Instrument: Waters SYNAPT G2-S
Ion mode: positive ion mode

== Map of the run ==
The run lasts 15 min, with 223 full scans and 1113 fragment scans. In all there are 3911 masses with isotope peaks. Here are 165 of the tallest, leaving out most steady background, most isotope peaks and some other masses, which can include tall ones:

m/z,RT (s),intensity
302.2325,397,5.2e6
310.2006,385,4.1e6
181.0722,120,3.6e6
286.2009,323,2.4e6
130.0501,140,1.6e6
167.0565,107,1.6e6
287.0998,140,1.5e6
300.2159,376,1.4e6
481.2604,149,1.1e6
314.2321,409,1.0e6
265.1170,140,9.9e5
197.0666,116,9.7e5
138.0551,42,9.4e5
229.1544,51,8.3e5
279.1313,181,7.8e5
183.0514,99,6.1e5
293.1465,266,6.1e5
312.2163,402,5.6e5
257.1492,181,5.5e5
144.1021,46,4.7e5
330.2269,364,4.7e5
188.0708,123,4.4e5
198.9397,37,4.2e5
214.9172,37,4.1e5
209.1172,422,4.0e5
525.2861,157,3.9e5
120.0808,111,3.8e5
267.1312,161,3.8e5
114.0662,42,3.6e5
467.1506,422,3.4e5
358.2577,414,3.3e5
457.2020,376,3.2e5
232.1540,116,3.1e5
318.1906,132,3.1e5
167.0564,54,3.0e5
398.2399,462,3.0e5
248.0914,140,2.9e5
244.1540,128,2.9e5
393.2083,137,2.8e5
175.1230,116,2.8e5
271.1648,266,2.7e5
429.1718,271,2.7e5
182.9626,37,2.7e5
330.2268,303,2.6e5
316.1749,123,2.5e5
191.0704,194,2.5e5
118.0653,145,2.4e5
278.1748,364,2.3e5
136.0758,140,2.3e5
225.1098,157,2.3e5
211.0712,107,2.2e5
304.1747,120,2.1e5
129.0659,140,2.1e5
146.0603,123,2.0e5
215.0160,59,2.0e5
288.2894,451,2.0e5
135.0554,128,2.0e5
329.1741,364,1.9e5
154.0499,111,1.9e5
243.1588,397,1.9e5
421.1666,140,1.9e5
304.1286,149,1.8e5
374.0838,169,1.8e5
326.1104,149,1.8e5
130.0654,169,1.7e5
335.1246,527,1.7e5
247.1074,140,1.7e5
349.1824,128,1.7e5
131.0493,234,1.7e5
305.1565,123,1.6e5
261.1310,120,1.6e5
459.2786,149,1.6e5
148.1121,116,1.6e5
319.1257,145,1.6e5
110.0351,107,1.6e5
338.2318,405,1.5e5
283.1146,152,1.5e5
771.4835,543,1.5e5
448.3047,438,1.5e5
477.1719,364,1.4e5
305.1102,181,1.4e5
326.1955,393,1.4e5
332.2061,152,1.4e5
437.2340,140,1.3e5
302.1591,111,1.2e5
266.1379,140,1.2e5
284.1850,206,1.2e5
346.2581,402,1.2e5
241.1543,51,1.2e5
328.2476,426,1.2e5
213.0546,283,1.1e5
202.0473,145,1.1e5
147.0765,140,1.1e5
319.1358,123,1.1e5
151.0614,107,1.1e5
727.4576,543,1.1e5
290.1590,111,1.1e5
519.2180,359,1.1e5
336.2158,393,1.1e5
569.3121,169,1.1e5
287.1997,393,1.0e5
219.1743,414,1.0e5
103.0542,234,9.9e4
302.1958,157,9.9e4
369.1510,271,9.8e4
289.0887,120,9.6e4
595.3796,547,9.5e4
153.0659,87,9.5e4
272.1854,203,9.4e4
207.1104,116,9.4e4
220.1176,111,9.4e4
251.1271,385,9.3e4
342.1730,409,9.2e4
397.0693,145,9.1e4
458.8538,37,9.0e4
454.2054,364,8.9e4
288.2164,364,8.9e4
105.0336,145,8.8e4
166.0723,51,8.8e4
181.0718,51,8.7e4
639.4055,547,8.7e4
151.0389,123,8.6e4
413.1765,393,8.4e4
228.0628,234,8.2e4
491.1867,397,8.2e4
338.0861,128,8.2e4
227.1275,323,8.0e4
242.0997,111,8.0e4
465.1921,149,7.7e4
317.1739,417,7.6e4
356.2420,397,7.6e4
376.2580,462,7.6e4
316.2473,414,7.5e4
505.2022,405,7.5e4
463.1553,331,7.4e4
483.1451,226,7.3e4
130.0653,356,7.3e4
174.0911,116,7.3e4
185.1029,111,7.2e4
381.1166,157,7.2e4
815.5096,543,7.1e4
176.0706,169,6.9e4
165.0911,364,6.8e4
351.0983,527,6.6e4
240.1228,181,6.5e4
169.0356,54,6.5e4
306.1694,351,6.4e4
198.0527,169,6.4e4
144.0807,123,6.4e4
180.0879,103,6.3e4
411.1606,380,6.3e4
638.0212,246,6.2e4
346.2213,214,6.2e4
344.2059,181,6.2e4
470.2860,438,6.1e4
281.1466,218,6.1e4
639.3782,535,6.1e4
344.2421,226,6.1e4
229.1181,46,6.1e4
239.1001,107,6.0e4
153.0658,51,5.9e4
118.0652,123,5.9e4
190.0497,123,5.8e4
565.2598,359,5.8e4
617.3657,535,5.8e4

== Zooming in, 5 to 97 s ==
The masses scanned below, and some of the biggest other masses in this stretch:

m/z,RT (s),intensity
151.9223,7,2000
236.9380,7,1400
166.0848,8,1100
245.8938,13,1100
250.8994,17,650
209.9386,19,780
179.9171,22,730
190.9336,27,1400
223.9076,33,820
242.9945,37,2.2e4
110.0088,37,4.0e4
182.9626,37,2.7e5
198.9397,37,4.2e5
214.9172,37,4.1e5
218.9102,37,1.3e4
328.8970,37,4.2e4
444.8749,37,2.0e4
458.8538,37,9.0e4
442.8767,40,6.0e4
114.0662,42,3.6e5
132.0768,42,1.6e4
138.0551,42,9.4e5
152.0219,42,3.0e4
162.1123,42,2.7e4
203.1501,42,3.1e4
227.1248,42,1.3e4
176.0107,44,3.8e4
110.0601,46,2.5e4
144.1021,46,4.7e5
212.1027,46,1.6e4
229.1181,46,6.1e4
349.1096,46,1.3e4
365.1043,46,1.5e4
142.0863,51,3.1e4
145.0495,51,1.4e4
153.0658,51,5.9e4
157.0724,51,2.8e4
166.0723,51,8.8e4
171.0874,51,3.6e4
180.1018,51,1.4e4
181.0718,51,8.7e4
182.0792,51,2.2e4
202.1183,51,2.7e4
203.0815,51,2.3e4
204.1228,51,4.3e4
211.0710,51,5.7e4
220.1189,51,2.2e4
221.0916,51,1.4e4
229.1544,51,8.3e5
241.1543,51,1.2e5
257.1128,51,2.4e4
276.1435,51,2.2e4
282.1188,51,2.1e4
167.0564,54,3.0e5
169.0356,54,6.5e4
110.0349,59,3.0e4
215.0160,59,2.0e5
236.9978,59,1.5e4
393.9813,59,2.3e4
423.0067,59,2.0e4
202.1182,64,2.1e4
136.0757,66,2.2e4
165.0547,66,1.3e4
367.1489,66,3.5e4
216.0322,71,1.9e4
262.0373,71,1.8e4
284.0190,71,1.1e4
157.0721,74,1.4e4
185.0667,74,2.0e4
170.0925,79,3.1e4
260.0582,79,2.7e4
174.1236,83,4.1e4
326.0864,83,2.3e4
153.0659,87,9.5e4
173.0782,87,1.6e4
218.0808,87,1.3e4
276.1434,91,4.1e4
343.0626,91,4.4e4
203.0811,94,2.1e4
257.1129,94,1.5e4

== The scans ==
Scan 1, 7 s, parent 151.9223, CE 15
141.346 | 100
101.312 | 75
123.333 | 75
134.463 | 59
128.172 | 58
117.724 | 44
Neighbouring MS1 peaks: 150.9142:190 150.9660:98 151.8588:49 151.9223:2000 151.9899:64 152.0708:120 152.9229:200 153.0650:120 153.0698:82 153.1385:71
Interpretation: Likely inorganic or metal-containing ion. This scan alone may not settle the call.

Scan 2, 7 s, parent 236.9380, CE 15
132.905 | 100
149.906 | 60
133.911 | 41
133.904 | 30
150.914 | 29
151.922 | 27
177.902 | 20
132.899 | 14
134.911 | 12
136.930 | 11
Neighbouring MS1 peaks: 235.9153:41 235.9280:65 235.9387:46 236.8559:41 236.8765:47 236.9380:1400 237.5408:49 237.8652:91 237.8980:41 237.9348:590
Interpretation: Likely inorganic or metal-containing ion. This scan alone may not settle the call.

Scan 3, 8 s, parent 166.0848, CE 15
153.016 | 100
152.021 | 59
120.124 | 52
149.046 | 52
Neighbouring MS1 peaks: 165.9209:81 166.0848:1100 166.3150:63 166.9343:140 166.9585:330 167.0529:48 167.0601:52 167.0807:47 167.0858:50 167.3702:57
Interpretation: Ion formula probably C7H13NNaO2+. Another ion of the same compound would help confirm this. Much of the strong signal is not assigned to this ion.

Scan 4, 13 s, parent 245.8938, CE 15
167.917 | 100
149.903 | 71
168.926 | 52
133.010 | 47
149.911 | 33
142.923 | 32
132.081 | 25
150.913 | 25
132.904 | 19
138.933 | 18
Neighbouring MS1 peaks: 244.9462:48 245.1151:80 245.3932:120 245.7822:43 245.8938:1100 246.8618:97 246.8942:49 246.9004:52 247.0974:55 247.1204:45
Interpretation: Likely inorganic or metal-containing ion. This scan alone may not settle the call.

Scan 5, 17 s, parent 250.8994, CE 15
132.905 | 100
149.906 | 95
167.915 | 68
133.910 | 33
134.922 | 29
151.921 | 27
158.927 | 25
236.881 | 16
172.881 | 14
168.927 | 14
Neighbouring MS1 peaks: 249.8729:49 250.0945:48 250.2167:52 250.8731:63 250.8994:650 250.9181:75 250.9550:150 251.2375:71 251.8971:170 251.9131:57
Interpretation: Likely inorganic or metal-containing ion. The spectrum may be mixed.

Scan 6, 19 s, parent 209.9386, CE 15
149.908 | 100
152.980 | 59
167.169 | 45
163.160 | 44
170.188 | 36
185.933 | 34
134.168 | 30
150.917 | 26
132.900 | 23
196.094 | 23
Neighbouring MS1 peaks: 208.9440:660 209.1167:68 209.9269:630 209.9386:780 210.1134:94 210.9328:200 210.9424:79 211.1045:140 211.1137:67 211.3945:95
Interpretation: Likely inorganic or metal-containing ion. This scan alone may not settle the call. The spectrum may be mixed.

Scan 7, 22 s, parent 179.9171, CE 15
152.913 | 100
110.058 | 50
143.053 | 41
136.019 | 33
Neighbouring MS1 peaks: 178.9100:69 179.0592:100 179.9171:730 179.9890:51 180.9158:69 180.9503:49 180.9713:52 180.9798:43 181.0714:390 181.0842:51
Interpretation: Ion formula probably C3BrN3Na+. Much of the strong signal is not assigned to this ion.

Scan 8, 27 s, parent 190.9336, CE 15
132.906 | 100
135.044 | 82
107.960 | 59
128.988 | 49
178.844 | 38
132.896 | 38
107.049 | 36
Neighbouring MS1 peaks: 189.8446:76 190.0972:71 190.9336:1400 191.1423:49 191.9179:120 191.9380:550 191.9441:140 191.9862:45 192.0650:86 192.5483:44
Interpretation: Likely inorganic or metal-containing ion. This scan alone may not settle the call.

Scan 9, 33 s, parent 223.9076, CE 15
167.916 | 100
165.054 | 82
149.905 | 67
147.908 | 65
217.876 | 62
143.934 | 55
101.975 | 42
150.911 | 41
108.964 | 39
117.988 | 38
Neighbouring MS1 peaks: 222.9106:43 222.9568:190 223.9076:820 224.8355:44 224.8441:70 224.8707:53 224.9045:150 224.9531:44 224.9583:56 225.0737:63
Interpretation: Likely inorganic or metal-containing ion. This scan alone may not settle the call.

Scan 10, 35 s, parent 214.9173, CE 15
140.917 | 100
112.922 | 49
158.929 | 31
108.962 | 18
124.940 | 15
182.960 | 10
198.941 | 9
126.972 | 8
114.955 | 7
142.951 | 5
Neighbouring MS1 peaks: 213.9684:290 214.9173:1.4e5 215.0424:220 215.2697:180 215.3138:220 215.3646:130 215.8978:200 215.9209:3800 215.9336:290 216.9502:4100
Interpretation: Likely inorganic or metal-containing ion.

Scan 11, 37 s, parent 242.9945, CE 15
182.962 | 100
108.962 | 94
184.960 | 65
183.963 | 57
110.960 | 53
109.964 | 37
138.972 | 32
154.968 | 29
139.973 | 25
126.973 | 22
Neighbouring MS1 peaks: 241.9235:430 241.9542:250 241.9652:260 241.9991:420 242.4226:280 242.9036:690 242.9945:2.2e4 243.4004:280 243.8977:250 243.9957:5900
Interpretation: Likely inorganic or metal-containing ion.

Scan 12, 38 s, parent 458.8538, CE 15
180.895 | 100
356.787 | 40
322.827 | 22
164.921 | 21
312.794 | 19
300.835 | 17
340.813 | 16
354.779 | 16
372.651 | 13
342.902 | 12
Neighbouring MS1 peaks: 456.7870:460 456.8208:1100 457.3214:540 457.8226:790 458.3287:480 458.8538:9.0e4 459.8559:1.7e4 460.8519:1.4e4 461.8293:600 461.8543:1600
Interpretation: Likely inorganic or metal-containing ion. This scan alone may not settle the call.

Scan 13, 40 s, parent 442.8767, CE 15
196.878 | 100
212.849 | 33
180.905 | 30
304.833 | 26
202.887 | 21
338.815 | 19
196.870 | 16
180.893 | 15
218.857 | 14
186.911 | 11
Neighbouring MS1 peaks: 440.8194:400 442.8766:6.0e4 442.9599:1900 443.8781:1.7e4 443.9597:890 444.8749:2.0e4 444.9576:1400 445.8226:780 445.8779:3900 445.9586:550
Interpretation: Likely inorganic or metal-containing ion. This scan alone may not settle the call.

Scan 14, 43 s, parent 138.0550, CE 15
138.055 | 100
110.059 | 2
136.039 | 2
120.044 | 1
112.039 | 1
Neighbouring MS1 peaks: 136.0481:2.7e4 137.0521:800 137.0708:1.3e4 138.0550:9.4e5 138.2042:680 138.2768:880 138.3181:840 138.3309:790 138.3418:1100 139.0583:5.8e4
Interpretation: Ion formula probably C7H8NO2+.
Assigned peaks:
  110.059 = C6H8NO+ (CO lost)
  112.039 = C5H6NO2+ (C2H2 lost)
  120.044 = C7H6NO+ (H2O lost)
  138.055 = precursor

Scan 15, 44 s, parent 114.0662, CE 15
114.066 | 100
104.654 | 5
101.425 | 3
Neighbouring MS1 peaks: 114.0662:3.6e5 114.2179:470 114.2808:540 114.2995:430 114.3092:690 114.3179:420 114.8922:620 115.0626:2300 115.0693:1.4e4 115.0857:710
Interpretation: Ion formula probably C4H8N3O+. Another ion of the same compound would help confirm this.

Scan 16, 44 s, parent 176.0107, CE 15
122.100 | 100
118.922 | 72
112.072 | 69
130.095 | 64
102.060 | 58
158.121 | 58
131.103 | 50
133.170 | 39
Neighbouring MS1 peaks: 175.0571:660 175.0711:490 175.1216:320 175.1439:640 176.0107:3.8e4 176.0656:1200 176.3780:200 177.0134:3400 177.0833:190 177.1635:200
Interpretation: Ion formula probably C7H7KNO2+. Another ion of the same compound would help confirm this. Much of the strong signal is not assigned to this ion.

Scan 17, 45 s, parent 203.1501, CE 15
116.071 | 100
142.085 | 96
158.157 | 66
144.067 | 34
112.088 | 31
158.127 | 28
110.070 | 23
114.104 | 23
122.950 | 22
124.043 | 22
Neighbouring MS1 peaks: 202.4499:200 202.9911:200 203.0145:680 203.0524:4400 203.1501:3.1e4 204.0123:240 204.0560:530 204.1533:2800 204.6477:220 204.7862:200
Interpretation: Ion formula probably C8H19N4O2+. This spectrum alone may not be enough to confirm it.
Assigned peaks:
  110.070 = C5H8N3+
  114.104 = C5H12N3+ (C3H7NO2 lost)
  116.071 = C5H10NO2+ (C3H9N3 lost)

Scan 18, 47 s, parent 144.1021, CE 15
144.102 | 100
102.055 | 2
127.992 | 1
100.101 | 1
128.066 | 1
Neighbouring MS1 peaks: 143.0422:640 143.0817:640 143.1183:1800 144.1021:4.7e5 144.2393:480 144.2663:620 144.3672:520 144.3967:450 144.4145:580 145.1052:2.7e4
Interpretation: Ion formula C7H14NO2+; adduct and structure open.

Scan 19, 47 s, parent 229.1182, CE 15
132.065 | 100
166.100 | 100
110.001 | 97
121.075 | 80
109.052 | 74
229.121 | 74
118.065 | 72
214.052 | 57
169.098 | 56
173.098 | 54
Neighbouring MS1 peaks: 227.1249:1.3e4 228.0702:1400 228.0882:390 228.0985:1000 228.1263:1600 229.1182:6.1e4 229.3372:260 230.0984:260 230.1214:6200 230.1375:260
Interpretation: Likely formula C10H16N2O4 ([M+H]+, ion C10H17N2O4+). This scan alone may not settle the call.
Assigned peaks:
  118.065 = C8H8N+
  121.075 = C7H9N2+
  132.065 = C5H10NO3+ (C5H7NO lost)
  169.098 = C8H13N2O2+ (C2H4O2 lost)

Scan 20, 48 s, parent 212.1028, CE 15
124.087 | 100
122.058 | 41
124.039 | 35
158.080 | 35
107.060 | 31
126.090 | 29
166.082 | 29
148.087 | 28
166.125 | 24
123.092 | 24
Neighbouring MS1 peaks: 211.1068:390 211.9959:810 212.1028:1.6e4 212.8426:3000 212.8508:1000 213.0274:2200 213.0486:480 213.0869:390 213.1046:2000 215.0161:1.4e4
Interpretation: Ion formula probably C9H14N3O3+.

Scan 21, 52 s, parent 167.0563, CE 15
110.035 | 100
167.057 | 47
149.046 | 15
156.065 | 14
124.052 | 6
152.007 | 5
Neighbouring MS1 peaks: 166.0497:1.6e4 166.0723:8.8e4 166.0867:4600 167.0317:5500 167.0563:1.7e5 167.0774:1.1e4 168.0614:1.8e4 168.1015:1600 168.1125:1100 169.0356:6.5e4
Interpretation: [M+H]+ of C6H6N4O2; best candidate, uncertain: 1-Methylxanthine, Cn1c(=O)[nH]c2nc[nH]c2c1=O. Class: Imidazopyrimidines.
Candidates for C6H6N4O2 [M+H]+, with the chance of each:
  64% 1-Methylxanthine, Cn1c(=O)[nH]c2nc[nH]c2c1=O
  5% 3-imino-5-methylpyrrolo[3,4-c]pyrazole-4,6-diol, Cn1c(O)c2c(c1O)C(=N)N=N2
  31% other
Assigned peaks:
  110.035 = C4H4N3O+ (C2H3NO lost)
  124.052 = C5H6N3O+ (HNCO lost)
  149.046 = C6H5N4O+ (H2O lost)
  167.057 = precursor

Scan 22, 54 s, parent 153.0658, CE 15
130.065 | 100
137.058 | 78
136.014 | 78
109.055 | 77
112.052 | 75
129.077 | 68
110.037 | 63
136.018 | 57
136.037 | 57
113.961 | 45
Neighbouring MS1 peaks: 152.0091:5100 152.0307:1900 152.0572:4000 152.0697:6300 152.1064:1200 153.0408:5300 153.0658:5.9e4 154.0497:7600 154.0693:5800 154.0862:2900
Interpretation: No confident match or formula.

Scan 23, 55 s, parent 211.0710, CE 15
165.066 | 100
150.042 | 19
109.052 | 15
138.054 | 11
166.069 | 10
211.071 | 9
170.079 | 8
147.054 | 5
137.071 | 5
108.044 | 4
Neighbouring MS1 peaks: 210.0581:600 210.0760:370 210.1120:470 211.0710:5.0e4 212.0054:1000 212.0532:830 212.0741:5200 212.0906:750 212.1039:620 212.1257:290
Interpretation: [M+H]+ of C9H10N2O4; best candidate, uncertain: 2-[(1-methyl-6-oxopyridine-3-carbonyl)amino]acetic acid, Cn1cc(C(=O)NCC(=O)O)ccc1=O. Class: Carboxylic acids and derivatives.
Candidates for C9H10N2O4 [M+H]+, with the chance of each:
  62% 2-[(1-methyl-6-oxopyridine-3-carbonyl)amino]acetic acid, Cn1cc(C(=O)NCC(=O)O)ccc1=O
  38% other
Assigned peaks:
  108.044 = C6H6NO+
  137.071 = C7H9N2O+ (C2H2O3 lost)
  138.054 = C7H8NO2+ (C2H3NO2 lost)
  147.054 = C8H7N2O+ (CH2O2 + H2O lost)
  165.066 = C8H9N2O2+ (CH2O2 lost)
  211.071 = precursor

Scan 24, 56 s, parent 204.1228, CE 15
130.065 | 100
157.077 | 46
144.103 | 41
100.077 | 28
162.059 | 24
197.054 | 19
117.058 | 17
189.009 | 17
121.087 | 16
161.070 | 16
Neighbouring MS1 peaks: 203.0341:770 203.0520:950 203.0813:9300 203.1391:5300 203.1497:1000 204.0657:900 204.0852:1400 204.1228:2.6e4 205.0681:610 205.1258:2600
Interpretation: Ion formula probably C9H18NO4+. This scan alone may not settle the call. Much of the strong signal is not assigned to this ion.

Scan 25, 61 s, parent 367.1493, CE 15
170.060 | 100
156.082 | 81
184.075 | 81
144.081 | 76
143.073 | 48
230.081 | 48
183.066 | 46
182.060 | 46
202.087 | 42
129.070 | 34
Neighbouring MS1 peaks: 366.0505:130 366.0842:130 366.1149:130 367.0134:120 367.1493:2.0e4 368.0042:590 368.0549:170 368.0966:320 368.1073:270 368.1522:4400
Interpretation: Formula candidates: C17H23N2O7+ 0.40. By mass alone: 156.082 C11H10N+, 144.081 C10H10N+.

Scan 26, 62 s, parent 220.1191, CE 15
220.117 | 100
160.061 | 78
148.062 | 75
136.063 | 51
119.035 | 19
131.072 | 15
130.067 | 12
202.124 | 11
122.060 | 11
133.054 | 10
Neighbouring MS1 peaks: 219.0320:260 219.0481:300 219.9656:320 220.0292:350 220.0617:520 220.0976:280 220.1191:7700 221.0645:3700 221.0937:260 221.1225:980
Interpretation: [M+H]+ of C10H13N5O; best candidate, uncertain: Zeatin, CC(=CCNc1nc[nH]c2ncnc1-2)CO.
Candidates for C10H13N5O [M+H]+, with the chance of each:
  57% Zeatin, CC(=CCNc1nc[nH]c2ncnc1-2)CO
  43% other
Assigned peaks:
  119.035 = C5H3N4+
  122.060 = C7H8NO+ (C3H6N4 lost)
  136.063 = C5H6N5+ (C5H8O lost)
  148.062 = C6H6N5+ (C4H8O lost)
  160.061 = C7H6N5+ (C3H8O lost)
  220.117 = precursor

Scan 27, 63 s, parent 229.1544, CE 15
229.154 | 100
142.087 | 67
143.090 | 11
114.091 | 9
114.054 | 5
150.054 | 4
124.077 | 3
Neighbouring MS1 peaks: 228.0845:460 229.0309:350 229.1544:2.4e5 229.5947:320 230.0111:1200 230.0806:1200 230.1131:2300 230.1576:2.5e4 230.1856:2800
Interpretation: [M]+ of C11H21N2O3; best candidate, uncertain: Tmap, CC(C(=O)N1CCCC1C(=O)[O-])[N+](C)(C)C.
Candidates, with the chance of each:
  67% Tmap, CC(C(=O)N1CCCC1C(=O)[O-])[N+](C)(C)C as [M]+
  3% C[N+](C)(C)CCC(=O)N1CCCC1C(=O)O as [M]+ (in silico)
  30% other
Assigned peaks:
  114.054 = C5H8NO2+
  114.091 = C6H12NO+
  124.077 = C7H10NO+
  142.087 = C7H12NO2+ (C4H9NO lost)
  229.154 = precursor

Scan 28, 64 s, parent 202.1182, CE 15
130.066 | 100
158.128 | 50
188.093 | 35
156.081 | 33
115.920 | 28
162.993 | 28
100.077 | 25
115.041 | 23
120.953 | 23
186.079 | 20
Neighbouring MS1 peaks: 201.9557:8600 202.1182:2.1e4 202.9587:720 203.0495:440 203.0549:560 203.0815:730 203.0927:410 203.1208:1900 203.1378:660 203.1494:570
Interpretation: Neutral losses: CO2 to 158.128. By mass alone: 100.077 C5H10NO+.

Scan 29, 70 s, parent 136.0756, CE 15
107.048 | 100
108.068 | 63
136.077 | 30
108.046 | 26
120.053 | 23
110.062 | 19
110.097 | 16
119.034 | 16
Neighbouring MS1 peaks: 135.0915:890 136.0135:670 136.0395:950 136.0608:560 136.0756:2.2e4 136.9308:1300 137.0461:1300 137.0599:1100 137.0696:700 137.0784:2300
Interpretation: Ion formula probably C8H10NO+. Much of the strong signal is not assigned to this ion.

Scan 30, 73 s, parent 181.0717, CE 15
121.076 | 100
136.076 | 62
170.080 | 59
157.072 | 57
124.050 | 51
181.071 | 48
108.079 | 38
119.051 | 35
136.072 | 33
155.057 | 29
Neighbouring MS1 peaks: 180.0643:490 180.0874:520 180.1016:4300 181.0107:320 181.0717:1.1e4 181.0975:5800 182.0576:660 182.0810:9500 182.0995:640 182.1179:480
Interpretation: Ion formula probably C7H9N4O2+. This scan alone may not settle the call.

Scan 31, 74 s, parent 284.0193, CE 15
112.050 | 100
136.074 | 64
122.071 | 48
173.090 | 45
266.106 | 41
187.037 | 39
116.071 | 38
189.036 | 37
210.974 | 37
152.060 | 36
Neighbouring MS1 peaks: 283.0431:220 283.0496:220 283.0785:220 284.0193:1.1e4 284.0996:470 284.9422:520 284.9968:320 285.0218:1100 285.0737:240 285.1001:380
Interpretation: Ion formula probably C9H11NNaO6S+. Another ion of the same compound would help confirm this.

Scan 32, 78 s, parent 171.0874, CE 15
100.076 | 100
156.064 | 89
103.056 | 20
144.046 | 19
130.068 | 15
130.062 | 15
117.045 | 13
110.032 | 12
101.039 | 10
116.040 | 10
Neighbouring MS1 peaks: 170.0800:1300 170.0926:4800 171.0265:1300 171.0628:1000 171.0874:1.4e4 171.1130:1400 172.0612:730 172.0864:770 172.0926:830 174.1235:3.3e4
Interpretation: Ion formula probably C6H11N4O2+.
Assigned peaks:
  100.076 = C5H10NO+ (CHN3O lost)
  130.062 = C4H8N3O2+ (C2H3N lost)

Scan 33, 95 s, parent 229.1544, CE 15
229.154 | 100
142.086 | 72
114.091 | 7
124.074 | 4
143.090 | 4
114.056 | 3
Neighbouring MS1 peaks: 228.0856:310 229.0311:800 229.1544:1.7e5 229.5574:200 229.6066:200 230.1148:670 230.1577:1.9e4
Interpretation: [M]+ of C11H21N2O3; best candidate, uncertain: Tmap, CC(C(=O)N1CCCC1C(=O)[O-])[N+](C)(C)C.
Candidates, with the chance of each:
  67% Tmap, CC(C(=O)N1CCCC1C(=O)[O-])[N+](C)(C)C as [M]+
  3% C[N+](C)(C)CCC(=O)N1CCCC1C(=O)O as [M]+ (in silico)
  30% other
Assigned peaks:
  114.056 = C5H8NO2+
  114.091 = C6H12NO+
  142.086 = C7H12NO2+ (C4H9NO lost)
  229.154 = precursor

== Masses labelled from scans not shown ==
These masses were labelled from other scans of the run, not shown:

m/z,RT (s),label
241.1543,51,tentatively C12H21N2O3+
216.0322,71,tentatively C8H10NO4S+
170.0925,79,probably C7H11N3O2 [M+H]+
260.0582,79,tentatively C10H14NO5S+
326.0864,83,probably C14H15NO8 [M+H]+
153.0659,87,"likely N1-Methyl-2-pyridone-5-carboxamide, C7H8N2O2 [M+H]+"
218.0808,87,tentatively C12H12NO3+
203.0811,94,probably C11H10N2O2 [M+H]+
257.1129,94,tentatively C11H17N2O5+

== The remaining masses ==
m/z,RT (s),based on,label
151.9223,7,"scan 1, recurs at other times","probably an inorganic or metal-containing ion (perhaps background, or a peak's tail)"
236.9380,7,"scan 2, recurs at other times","probably an inorganic or metal-containing ion (perhaps background, or a peak's tail)"
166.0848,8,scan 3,tentatively C7H13NNaO2+ (the spectrum may be mixed)
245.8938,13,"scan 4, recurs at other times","probably an inorganic or metal-containing ion (perhaps background, or a peak's tail)"
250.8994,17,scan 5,probably an inorganic or metal-containing ion
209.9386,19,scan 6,probably an inorganic or metal-containing ion
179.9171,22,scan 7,tentatively C3BrN3Na+ (the spectrum may be mixed)
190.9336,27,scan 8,probably an inorganic or metal-containing ion
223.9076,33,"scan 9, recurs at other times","probably an inorganic or metal-containing ion (perhaps background, or a peak's tail)"
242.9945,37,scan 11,probably an inorganic or metal-containing ion
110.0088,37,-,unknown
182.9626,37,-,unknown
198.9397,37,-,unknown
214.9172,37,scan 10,probably an inorganic or metal-containing ion
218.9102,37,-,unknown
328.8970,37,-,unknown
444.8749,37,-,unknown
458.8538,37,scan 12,probably an inorganic or metal-containing ion
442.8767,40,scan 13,probably an inorganic or metal-containing ion
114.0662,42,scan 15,tentatively C4H8N3O+
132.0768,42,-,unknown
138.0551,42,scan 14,tentatively C7H8NO2+
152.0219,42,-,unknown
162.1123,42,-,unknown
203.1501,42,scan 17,tentatively C8H19N4O2+
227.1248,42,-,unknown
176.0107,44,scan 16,tentatively C7H7KNO2+ (the spectrum may be mixed)
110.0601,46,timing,probably an in-source fragment of the molecule that gives 138.0551 (tentatively C7H8NO2+)
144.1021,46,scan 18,probably C7H14NO2+
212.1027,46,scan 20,tentatively C9H14N3O3+
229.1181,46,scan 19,probably C10H16N2O4 [M+H]+
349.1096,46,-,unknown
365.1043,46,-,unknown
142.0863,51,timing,probably an in-source fragment of the molecule that gives 229.1544 (tentatively Tmap)
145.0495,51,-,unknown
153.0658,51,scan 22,unknown
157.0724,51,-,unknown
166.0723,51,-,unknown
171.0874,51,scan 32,tentatively C6H11N4O2+
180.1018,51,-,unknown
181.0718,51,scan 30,tentatively C7H9N4O2+
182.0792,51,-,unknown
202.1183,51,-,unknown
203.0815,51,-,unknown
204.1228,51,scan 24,tentatively C9H18NO4+ (the spectrum may be mixed)
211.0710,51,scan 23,"tentatively 2-[(1-methyl-6-oxopyridine-3-carbonyl)amino]acetic acid, C9H10N2O4 [M+H]+"
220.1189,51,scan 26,"tentatively Zeatin, C10H13N5O [M+H]+"
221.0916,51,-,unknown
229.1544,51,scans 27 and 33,"tentatively Tmap, C11H21N2O3 [M]+"
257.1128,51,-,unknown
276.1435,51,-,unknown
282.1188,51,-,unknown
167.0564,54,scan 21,"tentatively 1-Methylxanthine, C6H6N4O2 [M+H]+"
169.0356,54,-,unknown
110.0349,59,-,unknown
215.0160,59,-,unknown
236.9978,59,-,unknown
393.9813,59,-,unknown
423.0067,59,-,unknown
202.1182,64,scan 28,unknown
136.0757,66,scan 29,tentatively C8H10NO+ (the spectrum may be mixed)
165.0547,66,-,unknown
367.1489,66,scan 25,unknown
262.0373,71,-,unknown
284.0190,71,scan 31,tentatively C9H11NNaO6S+
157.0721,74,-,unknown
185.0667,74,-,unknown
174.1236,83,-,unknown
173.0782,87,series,"probably an ethoxylated polymer, in a series 44.026 Da apart in neutral mass"
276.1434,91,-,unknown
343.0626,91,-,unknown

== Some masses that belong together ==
- At 51 s, 2 masses probably come from one molecule, tentatively Tmap (C11H21N2O3): 229.1544 [M]+ and 142.0863 fragment.